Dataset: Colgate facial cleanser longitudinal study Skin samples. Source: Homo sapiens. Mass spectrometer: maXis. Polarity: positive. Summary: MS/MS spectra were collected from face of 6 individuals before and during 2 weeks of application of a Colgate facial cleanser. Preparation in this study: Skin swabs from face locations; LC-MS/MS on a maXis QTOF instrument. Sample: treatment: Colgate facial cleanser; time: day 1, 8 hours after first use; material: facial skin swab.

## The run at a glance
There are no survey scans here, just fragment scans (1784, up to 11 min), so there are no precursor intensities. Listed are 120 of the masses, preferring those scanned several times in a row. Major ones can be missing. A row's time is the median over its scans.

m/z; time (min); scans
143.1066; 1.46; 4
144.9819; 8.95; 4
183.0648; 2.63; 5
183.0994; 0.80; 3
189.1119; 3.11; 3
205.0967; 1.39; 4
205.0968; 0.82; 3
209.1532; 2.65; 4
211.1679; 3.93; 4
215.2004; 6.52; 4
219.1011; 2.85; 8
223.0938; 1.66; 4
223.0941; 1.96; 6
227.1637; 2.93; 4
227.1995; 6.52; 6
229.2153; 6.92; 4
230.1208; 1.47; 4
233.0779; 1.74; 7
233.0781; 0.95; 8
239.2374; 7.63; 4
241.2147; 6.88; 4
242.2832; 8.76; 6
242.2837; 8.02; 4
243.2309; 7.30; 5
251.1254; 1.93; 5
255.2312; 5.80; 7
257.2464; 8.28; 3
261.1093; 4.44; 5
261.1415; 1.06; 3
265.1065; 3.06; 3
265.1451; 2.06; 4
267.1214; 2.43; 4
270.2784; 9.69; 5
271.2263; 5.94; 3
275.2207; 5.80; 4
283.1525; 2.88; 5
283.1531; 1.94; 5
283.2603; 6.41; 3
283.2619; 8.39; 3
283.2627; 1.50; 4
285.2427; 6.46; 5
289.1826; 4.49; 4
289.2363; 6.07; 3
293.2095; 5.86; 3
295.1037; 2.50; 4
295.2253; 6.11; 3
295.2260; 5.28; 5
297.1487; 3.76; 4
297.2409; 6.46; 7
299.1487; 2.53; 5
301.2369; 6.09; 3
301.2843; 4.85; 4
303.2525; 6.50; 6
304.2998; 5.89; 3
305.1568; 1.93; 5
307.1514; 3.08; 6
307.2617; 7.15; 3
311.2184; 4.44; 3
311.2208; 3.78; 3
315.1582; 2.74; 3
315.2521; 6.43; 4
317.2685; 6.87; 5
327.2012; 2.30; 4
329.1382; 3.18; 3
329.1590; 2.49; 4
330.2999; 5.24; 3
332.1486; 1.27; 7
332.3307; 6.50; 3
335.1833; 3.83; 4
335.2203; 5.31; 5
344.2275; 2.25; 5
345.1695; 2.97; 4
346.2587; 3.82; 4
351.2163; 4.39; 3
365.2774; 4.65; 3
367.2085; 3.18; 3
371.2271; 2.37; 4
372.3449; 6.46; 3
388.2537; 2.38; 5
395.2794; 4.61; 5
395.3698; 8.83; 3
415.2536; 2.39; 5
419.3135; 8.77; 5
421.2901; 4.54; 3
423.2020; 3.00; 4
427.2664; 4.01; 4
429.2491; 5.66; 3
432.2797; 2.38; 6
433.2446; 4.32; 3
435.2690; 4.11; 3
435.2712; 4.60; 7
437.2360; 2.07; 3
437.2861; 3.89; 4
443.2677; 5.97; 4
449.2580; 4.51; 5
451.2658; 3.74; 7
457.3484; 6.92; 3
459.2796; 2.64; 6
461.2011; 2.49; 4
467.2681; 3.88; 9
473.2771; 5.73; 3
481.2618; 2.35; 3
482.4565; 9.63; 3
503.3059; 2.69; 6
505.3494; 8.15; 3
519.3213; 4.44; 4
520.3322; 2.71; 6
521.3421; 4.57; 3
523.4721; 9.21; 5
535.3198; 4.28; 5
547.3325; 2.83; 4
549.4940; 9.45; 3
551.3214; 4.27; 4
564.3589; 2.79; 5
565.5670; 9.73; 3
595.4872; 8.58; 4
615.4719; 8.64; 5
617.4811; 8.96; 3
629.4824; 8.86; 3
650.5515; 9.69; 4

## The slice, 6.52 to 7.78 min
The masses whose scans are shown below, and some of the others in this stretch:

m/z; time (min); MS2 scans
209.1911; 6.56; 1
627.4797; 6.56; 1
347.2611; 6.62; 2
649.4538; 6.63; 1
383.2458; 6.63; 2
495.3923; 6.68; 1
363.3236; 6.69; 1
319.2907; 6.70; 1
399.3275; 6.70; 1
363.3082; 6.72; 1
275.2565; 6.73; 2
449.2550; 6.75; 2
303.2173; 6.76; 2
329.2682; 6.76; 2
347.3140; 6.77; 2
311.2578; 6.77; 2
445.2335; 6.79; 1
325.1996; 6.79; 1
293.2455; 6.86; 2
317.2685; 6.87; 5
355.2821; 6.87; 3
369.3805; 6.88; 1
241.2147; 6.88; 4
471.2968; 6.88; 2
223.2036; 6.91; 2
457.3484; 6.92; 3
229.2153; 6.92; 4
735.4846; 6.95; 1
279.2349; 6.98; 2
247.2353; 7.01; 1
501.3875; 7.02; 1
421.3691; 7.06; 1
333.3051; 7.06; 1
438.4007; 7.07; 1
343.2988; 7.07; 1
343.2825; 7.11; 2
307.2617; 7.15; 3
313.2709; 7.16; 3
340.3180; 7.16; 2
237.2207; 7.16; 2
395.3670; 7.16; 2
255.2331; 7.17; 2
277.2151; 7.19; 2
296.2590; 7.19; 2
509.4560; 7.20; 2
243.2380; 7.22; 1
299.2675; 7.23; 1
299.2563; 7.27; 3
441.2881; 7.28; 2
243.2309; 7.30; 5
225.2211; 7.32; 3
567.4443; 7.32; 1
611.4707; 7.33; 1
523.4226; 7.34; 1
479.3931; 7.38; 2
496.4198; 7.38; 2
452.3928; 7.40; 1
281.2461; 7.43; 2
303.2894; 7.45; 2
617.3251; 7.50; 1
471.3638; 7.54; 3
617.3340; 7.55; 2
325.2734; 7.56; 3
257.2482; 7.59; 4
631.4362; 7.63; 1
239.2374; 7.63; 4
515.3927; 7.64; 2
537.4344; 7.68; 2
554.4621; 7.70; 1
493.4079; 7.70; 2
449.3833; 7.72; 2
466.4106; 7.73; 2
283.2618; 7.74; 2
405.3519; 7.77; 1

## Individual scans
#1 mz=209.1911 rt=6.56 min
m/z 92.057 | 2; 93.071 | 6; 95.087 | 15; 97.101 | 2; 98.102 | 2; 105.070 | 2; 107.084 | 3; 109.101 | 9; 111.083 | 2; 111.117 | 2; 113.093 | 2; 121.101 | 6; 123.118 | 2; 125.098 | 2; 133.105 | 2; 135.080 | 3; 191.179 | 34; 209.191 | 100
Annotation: Composition C14H25O+; not identified further. Confidence 1.00.
Fragment ions:
- m/z 209.191 C14H25O+ (precursor)
- m/z 191.179 C14H23+ (H2O lost)
- m/z 123.118 C9H15+ (C5H10O lost)
- m/z 121.101 C9H13+ (C5H12O lost)
- m/z 111.117 C8H15+ (C6H10O lost)
- m/z 109.101 C8H13+
- m/z 107.084 C8H11+
- m/z 105.070 C8H9+
- m/z 97.101 C7H13+
- m/z 93.071 C7H9+

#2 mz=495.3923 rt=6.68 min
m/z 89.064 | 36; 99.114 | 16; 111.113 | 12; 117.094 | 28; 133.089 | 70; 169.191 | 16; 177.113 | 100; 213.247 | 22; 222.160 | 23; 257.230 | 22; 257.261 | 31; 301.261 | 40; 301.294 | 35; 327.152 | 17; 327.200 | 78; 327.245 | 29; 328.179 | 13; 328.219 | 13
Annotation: Best ion formula, uncertain: C26H55O8+. This scan alone may not settle the call. Much of the strong signal is not assigned to this ion.

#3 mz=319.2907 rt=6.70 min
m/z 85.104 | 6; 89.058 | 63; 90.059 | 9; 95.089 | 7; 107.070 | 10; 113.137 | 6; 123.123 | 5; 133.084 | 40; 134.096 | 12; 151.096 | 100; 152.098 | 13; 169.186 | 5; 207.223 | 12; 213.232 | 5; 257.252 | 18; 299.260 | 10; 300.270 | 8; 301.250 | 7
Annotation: Small ions: 107.070 C4H11O3+.

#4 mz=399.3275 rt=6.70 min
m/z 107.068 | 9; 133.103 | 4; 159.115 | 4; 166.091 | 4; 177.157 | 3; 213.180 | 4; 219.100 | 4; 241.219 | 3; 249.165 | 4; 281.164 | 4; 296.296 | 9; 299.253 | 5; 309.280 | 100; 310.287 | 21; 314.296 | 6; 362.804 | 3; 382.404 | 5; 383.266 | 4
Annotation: Formula candidates: C27H43O2+, score 0.16.

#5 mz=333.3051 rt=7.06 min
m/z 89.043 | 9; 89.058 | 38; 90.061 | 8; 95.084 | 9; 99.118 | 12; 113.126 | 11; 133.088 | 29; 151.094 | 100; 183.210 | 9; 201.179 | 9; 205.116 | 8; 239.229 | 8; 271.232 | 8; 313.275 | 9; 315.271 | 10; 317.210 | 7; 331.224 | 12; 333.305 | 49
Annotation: Small ions: 99.118 C7H15+, 89.058 C4H9O2+. Possible markers: 89.058 (polyethylene glycol unit).

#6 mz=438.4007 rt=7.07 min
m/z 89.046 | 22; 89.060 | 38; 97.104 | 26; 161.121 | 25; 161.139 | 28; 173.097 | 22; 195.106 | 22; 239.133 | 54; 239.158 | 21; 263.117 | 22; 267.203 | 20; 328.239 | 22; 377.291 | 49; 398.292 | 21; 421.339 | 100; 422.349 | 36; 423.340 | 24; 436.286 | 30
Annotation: Small ions: 161.139 C6H17N4O+, 89.060 C4H9O2+. Possible markers: 89.060 (polyethylene glycol unit).

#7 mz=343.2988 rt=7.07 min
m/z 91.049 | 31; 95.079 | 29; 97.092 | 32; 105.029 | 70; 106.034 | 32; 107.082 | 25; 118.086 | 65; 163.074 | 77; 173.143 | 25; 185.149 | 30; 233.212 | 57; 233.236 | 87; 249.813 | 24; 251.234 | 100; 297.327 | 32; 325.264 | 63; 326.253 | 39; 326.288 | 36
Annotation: Small ions: 118.086 C5H12NO2+.

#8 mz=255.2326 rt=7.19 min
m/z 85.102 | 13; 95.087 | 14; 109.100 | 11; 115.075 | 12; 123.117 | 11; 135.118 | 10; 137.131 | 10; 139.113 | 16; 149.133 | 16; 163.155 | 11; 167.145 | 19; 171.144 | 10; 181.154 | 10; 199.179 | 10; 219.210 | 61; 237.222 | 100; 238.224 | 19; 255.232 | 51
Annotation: Composition C16H31O2+; not identified further. Confidence 1.00.
Fragment ions:
- m/z 255.232 C16H31O2+ (precursor)
- m/z 237.222 C16H29O+ (H2O lost)
- m/z 219.210 C16H27+ (2 H2O lost)
- m/z 137.131 C10H17+
- m/z 123.117 C9H15+
- m/z 115.075 C6H11O2+
- m/z 109.100 C8H13+
- m/z 95.087 C7H11+
- m/z 85.102 C6H13+

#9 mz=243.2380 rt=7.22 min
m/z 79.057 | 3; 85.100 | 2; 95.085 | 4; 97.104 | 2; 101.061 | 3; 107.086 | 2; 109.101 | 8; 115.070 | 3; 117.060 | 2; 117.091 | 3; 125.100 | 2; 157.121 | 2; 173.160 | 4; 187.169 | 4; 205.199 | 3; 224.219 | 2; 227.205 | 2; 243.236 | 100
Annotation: No confident match or formula.

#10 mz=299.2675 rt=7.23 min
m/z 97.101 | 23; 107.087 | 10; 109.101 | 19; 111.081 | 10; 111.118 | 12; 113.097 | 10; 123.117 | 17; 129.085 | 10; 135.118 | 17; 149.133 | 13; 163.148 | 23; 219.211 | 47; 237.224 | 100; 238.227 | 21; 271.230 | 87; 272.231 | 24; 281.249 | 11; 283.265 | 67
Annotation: Small ions: 123.117 C9H15+, 111.118 C8H15+, 111.081 C7H11O+, 109.101 C8H13+, 97.101 C7H13+.

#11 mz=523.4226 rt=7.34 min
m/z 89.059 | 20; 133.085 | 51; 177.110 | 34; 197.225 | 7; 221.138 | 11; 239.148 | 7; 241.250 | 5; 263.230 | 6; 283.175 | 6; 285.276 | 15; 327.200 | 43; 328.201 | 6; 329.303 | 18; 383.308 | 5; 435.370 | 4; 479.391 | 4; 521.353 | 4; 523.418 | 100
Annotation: Ion C28H59O8+, likely [M+H]+ of C28H58O8; structure open. Confidence 0.94.
Structure candidates for C28H58O8 [M+H]+, most likely first:
- CCCCCCCCCCCCCCOCCOCCOCCOCCOCCOCCOCCO 45%
- none of these 55%
Fragment ions:
- m/z 523.418 C28H59O8+ (precursor)
- m/z 479.391 C26H55O7+ (C2H4O lost)
- m/z 435.370 C24H51O6+ (C4H8O2 lost)
- m/z 329.303 C20H41O3+
- m/z 327.200 C14H31O8+
- m/z 285.276 C18H37O2+
- m/z 283.175 C12H27O7+
- m/z 241.250 C16H33O+
- m/z 239.148 C10H23O6+
- m/z 197.225 C14H29+

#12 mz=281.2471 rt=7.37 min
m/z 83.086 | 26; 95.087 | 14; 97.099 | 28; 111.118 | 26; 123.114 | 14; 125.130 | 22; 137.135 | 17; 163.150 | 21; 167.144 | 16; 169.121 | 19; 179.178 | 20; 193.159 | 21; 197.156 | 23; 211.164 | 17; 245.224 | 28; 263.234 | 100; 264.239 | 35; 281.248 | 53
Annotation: Composition C18H33O2+; not identified further. This scan alone may not settle the call.

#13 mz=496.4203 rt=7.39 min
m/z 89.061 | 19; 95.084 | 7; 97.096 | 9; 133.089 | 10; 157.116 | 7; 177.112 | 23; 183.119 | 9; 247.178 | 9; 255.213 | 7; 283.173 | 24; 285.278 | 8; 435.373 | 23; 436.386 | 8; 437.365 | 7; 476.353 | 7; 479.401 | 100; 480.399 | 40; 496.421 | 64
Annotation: Best ion formula, uncertain: C26H58NO7+. This scan alone may not settle the call.

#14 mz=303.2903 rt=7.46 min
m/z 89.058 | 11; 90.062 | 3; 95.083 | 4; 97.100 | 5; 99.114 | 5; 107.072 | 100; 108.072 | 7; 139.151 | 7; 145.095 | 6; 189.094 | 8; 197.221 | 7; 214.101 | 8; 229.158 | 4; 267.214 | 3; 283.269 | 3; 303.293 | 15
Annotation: Composition C18H39O3+; not identified further. This scan alone may not settle the call.

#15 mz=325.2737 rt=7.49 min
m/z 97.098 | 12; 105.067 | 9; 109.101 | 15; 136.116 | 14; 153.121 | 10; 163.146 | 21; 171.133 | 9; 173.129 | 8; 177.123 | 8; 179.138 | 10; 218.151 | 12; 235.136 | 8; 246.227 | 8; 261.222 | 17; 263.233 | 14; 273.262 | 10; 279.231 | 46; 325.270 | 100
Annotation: Best ion formula, uncertain: C20H37O3+.

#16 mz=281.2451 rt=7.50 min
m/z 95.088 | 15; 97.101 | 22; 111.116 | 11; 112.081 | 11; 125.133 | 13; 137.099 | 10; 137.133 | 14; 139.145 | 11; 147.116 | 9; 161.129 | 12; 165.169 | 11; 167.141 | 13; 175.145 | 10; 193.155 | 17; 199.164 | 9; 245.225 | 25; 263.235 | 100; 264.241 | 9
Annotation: Composition C18H33O2+; not identified further. Confidence 1.00.
Fragment ions:
- m/z 263.235 C18H31O+ (H2O lost)
- m/z 245.225 C18H29+ (2 H2O lost)
- m/z 167.141 C11H19O+
- m/z 147.116 C11H15+
- m/z 137.133 C10H17+
- m/z 125.133 C9H17+
- m/z 111.116 C8H15+
- m/z 97.101 C7H13+

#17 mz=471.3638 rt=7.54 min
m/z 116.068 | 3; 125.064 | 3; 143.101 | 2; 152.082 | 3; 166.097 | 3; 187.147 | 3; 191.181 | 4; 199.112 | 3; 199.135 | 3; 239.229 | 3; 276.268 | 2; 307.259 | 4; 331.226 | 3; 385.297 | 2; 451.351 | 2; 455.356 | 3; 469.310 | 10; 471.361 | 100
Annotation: Composition C25H52NaO6+; not identified further. Another ion of the same compound would help confirm this.

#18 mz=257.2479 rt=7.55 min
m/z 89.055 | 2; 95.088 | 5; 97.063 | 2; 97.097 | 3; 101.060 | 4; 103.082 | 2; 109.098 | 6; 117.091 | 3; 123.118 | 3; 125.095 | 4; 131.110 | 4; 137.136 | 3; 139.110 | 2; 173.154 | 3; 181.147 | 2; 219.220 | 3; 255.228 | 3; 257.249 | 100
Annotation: Best ion formula, uncertain: C16H33O2+.

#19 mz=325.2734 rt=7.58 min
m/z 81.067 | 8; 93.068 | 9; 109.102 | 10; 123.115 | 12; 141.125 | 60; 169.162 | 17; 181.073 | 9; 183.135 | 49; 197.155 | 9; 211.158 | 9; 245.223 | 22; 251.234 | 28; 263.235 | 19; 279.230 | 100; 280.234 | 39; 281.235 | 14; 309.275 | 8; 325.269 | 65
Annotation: Losses from the precursor: C2H6O to 279.230. Small ions: 109.102 C8H13+.

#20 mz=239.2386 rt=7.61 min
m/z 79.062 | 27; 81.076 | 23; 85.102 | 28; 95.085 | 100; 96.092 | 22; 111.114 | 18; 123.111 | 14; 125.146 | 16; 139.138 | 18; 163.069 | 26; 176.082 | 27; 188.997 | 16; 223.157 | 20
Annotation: Composition C16H31O+; not identified further. This scan alone may not settle the call.

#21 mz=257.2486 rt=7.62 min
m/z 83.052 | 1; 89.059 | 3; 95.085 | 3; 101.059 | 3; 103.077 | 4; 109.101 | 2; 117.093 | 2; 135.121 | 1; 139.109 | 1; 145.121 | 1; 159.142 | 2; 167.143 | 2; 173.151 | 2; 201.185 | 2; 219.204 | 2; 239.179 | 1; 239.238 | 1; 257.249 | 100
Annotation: Best ion formula, uncertain: C16H33O2+.

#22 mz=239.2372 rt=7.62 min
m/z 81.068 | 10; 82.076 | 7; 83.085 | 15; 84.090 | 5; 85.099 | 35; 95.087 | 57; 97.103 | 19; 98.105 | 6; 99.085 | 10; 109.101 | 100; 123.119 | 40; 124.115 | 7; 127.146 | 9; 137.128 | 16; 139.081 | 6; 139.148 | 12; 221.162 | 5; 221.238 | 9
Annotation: Composition C16H31O+; not identified further. This scan alone may not settle the call.

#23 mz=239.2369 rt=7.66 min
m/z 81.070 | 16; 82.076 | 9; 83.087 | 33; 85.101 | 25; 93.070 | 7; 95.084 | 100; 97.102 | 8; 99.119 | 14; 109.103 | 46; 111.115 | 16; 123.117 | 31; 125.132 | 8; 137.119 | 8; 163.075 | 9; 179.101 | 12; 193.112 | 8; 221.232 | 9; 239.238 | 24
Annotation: Ion C16H31O+, likely [M+H-H2O]+ of C16H32O2; structure open. Confidence 0.73. Class: Fatty Acyls. This scan alone may not settle the call.
Structure candidates for C16H32O2 [M+H-H2O]+, most likely first:
- Palmitic acid, CCCCCCCCCCCCCCCC(=O)O 26%
- 2,3-dimethyltetradecanoic acid, CCCCCCCCCCCC(C)C(C)C(=O)O 6%
- 3,5-dimethyl-tetradecanoic acid, CCCCCCCCCC(C)CC(C)CC(=O)O 3%
- none of these 65%
Fragment ions:
- m/z 239.238 C16H31O+ (precursor)
- m/z 125.132 C9H17+
- m/z 123.117 C9H15+
- m/z 95.084 C7H11+
- m/z 93.070 C7H9+
- m/z 85.101 C6H13+
- m/z 81.070 C6H9+

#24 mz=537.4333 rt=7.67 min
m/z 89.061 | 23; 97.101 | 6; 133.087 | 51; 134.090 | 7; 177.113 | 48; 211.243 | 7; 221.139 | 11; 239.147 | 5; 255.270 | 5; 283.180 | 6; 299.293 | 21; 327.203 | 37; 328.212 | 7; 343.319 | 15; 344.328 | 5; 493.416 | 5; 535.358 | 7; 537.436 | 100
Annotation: Ion C29H61O8+, likely [M+H]+ of C29H60O8; structure open. Confidence 0.95.
Structure candidates for C29H60O8 [M+H]+, most likely first:
- CCCCCCCCCCCCCCCOCCOCCOCCOCCOCCOCCOCCO 29%
- none of these 71%
Fragment ions:
- m/z 537.436 C29H61O8+ (precursor)
- m/z 343.319 C21H43O3+
- m/z 327.203 C14H31O8+
- m/z 299.293 C19H39O2+
- m/z 239.147 C10H23O6+
- m/z 211.243 C15H31+
- m/z 97.101 C7H13+

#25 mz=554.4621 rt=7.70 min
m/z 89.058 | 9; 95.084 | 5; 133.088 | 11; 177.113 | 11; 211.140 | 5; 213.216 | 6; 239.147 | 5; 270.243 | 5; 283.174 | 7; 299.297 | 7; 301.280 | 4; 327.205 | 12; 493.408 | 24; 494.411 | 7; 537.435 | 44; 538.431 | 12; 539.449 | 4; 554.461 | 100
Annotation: Comes out with scan 24, and the two masses fit one molecule, C29H60O8, as [M+H]+ there and [M+NH4]+ here. So this ion is probably C29H64NO8+.
Fragment ions:
- m/z 554.461 C29H64NO8+ (precursor)
- m/z 538.431 C28H60NO8+ (CH4 lost)
- m/z 537.435 C29H61O8+ (NH3 lost)
- m/z 493.408 C27H57O7+ (C2H7NO lost)
- m/z 283.174 C12H27O7+
- m/z 270.243 C16H32NO2+
- m/z 239.147 C10H23O6+
- m/z 95.084 C7H11+

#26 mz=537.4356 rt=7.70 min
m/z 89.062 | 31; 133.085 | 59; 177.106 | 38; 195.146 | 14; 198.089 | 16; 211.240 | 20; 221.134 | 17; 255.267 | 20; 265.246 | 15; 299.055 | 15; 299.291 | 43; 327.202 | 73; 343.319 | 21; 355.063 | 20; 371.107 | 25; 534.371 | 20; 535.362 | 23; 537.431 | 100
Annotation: Best ion formula, uncertain: C29H61O8+.

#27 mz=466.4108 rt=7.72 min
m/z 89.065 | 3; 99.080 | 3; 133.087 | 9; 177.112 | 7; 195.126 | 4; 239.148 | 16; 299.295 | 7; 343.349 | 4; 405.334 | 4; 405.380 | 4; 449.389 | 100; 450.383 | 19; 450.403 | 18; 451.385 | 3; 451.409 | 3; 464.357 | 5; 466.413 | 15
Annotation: Best ion formula, uncertain: C25H56NO6+. Another ion of the same compound would help confirm this.

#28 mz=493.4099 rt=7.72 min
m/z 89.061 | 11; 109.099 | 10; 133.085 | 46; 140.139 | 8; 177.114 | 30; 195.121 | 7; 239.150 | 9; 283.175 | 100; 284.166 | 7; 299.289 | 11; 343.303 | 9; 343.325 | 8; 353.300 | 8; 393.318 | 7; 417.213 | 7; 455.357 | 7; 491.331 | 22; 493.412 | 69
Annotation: Best ion formula, uncertain: C27H57O7+. Confidence 0.63.
Structure candidates for C27H56O7 [M+H]+, most likely first:
- CCCCCCCCCCCCCCCOCCOCCOCCOCCOCCOCCO 20%
- CC(C)CCCC(C)CCCC(C)CCOCCOCCOCCOCCOCCOCCO 8%
- CCCCCCCCOCCOCCOCCOCCOCCOCCOCCCCCCC 5%
- CCCCCCCCCCOCCOCCOCCOCCOCCOCCOCC(C)CC 4%
- CCCCCCCCCCCCOCCOCCOCCOCCOCCOCCOC(C)C 4%
- none of these 59%
Fragment ions:
- m/z 493.412 C27H57O7+ (precursor)
- m/z 393.318 C21H45O6+
- m/z 283.175 C12H27O7+
- m/z 239.150 C10H23O6+
- m/z 195.121 C8H19O5+

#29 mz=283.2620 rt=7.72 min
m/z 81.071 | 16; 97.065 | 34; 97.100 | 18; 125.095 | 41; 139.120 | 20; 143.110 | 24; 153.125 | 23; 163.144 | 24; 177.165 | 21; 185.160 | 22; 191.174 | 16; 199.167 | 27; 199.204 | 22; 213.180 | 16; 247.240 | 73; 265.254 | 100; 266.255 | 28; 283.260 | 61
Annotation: Formula candidates: C18H35O2+, score 0.90. If right, neutral C18H34O2, [M+H]+. Under C18H35O2+: fragments: 265.254 C18H33O+, 247.240 C18H31+, 199.204 C13H27O+, 125.095 C8H13O+, 97.065 C6H9O+. Losses from the precursor: 2 H2O to 247.240.

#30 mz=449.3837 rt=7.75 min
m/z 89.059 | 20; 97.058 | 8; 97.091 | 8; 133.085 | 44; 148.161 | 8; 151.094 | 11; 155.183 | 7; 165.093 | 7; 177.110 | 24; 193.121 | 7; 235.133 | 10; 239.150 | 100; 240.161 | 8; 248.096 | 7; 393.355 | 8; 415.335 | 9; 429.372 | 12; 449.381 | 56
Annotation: Ion C25H53O6+, likely [M+H]+ of C25H52O6; structure open. This scan alone may not settle the call. Confidence 0.77.
Structure candidates for C25H52O6 [M+H]+, most likely first:
- CCCCCCCCCCCCCCCOCCOCCOCCOCCOCCO 31%
- CCCCCCCCOCCOCCOCCOCCOCCOCCCCCCC 9%
- CCCCCCCCCCOCCOCCOCCOCCOCCOCCCCC 6%
- CCCCCCCCCCOCCOCCOCCOCCOCCOCC(C)CC 4%
- none of these 50%
Fragment ions:
- m/z 449.381 C25H53O6+ (precursor)
- m/z 239.150 C10H23O6+
- m/z 193.121 C12H17O2+

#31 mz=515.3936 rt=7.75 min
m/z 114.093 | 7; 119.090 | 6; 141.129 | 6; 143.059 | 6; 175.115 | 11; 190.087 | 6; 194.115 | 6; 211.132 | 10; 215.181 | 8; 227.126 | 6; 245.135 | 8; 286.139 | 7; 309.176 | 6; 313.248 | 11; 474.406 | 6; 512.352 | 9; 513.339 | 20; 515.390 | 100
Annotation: Best ion formula, uncertain: C27H56NaO7+. Another ion of the same compound would help confirm this.

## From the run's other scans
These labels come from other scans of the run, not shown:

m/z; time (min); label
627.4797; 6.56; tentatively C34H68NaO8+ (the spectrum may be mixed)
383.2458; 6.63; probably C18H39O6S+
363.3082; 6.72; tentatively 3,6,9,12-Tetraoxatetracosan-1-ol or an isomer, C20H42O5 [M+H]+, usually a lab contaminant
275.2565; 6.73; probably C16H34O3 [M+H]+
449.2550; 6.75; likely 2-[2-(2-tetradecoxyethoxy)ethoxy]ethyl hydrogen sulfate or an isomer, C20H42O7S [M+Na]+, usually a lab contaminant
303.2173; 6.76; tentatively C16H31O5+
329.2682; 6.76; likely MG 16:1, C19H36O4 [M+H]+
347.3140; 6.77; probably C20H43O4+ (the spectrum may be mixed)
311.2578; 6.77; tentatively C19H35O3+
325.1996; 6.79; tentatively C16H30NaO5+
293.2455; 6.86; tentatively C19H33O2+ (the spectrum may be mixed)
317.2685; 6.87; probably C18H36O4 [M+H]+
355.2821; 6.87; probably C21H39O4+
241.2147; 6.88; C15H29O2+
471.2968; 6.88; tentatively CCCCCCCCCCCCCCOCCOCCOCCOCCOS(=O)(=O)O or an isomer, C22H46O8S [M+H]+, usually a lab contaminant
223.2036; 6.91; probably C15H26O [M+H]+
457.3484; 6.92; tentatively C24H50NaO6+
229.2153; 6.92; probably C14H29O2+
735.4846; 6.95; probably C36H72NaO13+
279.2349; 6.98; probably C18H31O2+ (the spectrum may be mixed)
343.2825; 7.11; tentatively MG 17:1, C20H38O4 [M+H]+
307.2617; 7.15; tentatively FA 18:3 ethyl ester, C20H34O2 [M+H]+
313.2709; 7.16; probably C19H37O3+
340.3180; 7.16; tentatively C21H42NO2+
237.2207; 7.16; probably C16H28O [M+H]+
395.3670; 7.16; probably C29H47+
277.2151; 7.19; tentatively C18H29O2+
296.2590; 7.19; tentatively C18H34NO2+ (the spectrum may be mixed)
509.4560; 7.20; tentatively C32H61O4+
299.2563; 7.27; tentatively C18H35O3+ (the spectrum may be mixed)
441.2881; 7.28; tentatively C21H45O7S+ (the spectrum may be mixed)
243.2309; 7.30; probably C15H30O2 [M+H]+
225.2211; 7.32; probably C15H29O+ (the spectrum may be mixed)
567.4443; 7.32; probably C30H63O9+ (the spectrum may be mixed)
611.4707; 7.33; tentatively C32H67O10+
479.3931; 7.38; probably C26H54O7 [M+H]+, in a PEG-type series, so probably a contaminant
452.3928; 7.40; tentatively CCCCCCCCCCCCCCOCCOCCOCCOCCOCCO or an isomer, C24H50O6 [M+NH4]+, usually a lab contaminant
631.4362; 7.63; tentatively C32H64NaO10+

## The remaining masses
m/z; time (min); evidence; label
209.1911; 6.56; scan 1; C14H25O+
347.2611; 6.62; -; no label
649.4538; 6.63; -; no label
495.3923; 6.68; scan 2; tentatively C26H55O8+ (the spectrum may be mixed)
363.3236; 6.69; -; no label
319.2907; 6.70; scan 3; no label
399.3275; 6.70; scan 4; no label
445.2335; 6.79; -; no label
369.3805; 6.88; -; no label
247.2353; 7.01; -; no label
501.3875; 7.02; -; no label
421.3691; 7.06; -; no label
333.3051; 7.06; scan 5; no label
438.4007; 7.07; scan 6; no label
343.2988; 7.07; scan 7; no label
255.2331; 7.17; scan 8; C16H31O2+
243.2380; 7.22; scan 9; no label
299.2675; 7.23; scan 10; no label
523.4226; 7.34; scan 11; probably C28H58O8 [M+H]+, in a PEG-type series, so probably a contaminant
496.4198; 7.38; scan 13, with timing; probably [M+NH4]+ of the molecule that gives 479.3931 (C26H54O7), in a PEG-type series, so probably a contaminant
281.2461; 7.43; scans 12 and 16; probably C18H33O2+
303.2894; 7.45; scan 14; probably C18H39O3+, in a PEG-type series, so probably a contaminant
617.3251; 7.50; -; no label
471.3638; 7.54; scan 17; probably C25H52NaO6+
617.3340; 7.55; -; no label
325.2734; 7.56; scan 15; tentatively C20H37O3+
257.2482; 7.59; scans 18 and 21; tentatively C16H33O2+
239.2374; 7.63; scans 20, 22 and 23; probably C16H32O2 [M+H-H2O]+
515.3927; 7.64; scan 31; tentatively C27H56NaO7+
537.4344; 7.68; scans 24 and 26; probably C29H60O8 [M+H]+, in a PEG-type series, so probably a contaminant
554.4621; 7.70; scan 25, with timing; probably [M+NH4]+ of the molecule that gives 537.4344 (C29H60O8), in a PEG-type series, so probably a contaminant
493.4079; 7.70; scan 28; tentatively C27H57O7+, in a PEG-type series, so probably a contaminant
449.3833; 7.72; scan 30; probably C25H52O6 [M+H]+, in a PEG-type series, so probably a contaminant
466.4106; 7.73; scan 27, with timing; probably [M+NH4]+ of the molecule that gives 449.3833 (C25H52O6), in a PEG-type series, so probably a contaminant
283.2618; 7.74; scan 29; no label
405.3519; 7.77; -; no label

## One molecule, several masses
- At 7.38 min, 2 masses probably come from one molecule, C26H54O7, in a PEG-type series, so probably a contaminant: 479.3931 [M+H]+ and 496.4198 [M+NH4]+.
- At 7.68 min, 2 masses probably come from one molecule, C29H60O8, in a PEG-type series, so probably a contaminant: 537.4344 [M+H]+ and 554.4621 [M+NH4]+.
- At 7.72 min, 2 masses probably come from one molecule, C25H52O6, in a PEG-type series, so probably a contaminant: 449.3833 [M+H]+ and 466.4106 [M+NH4]+.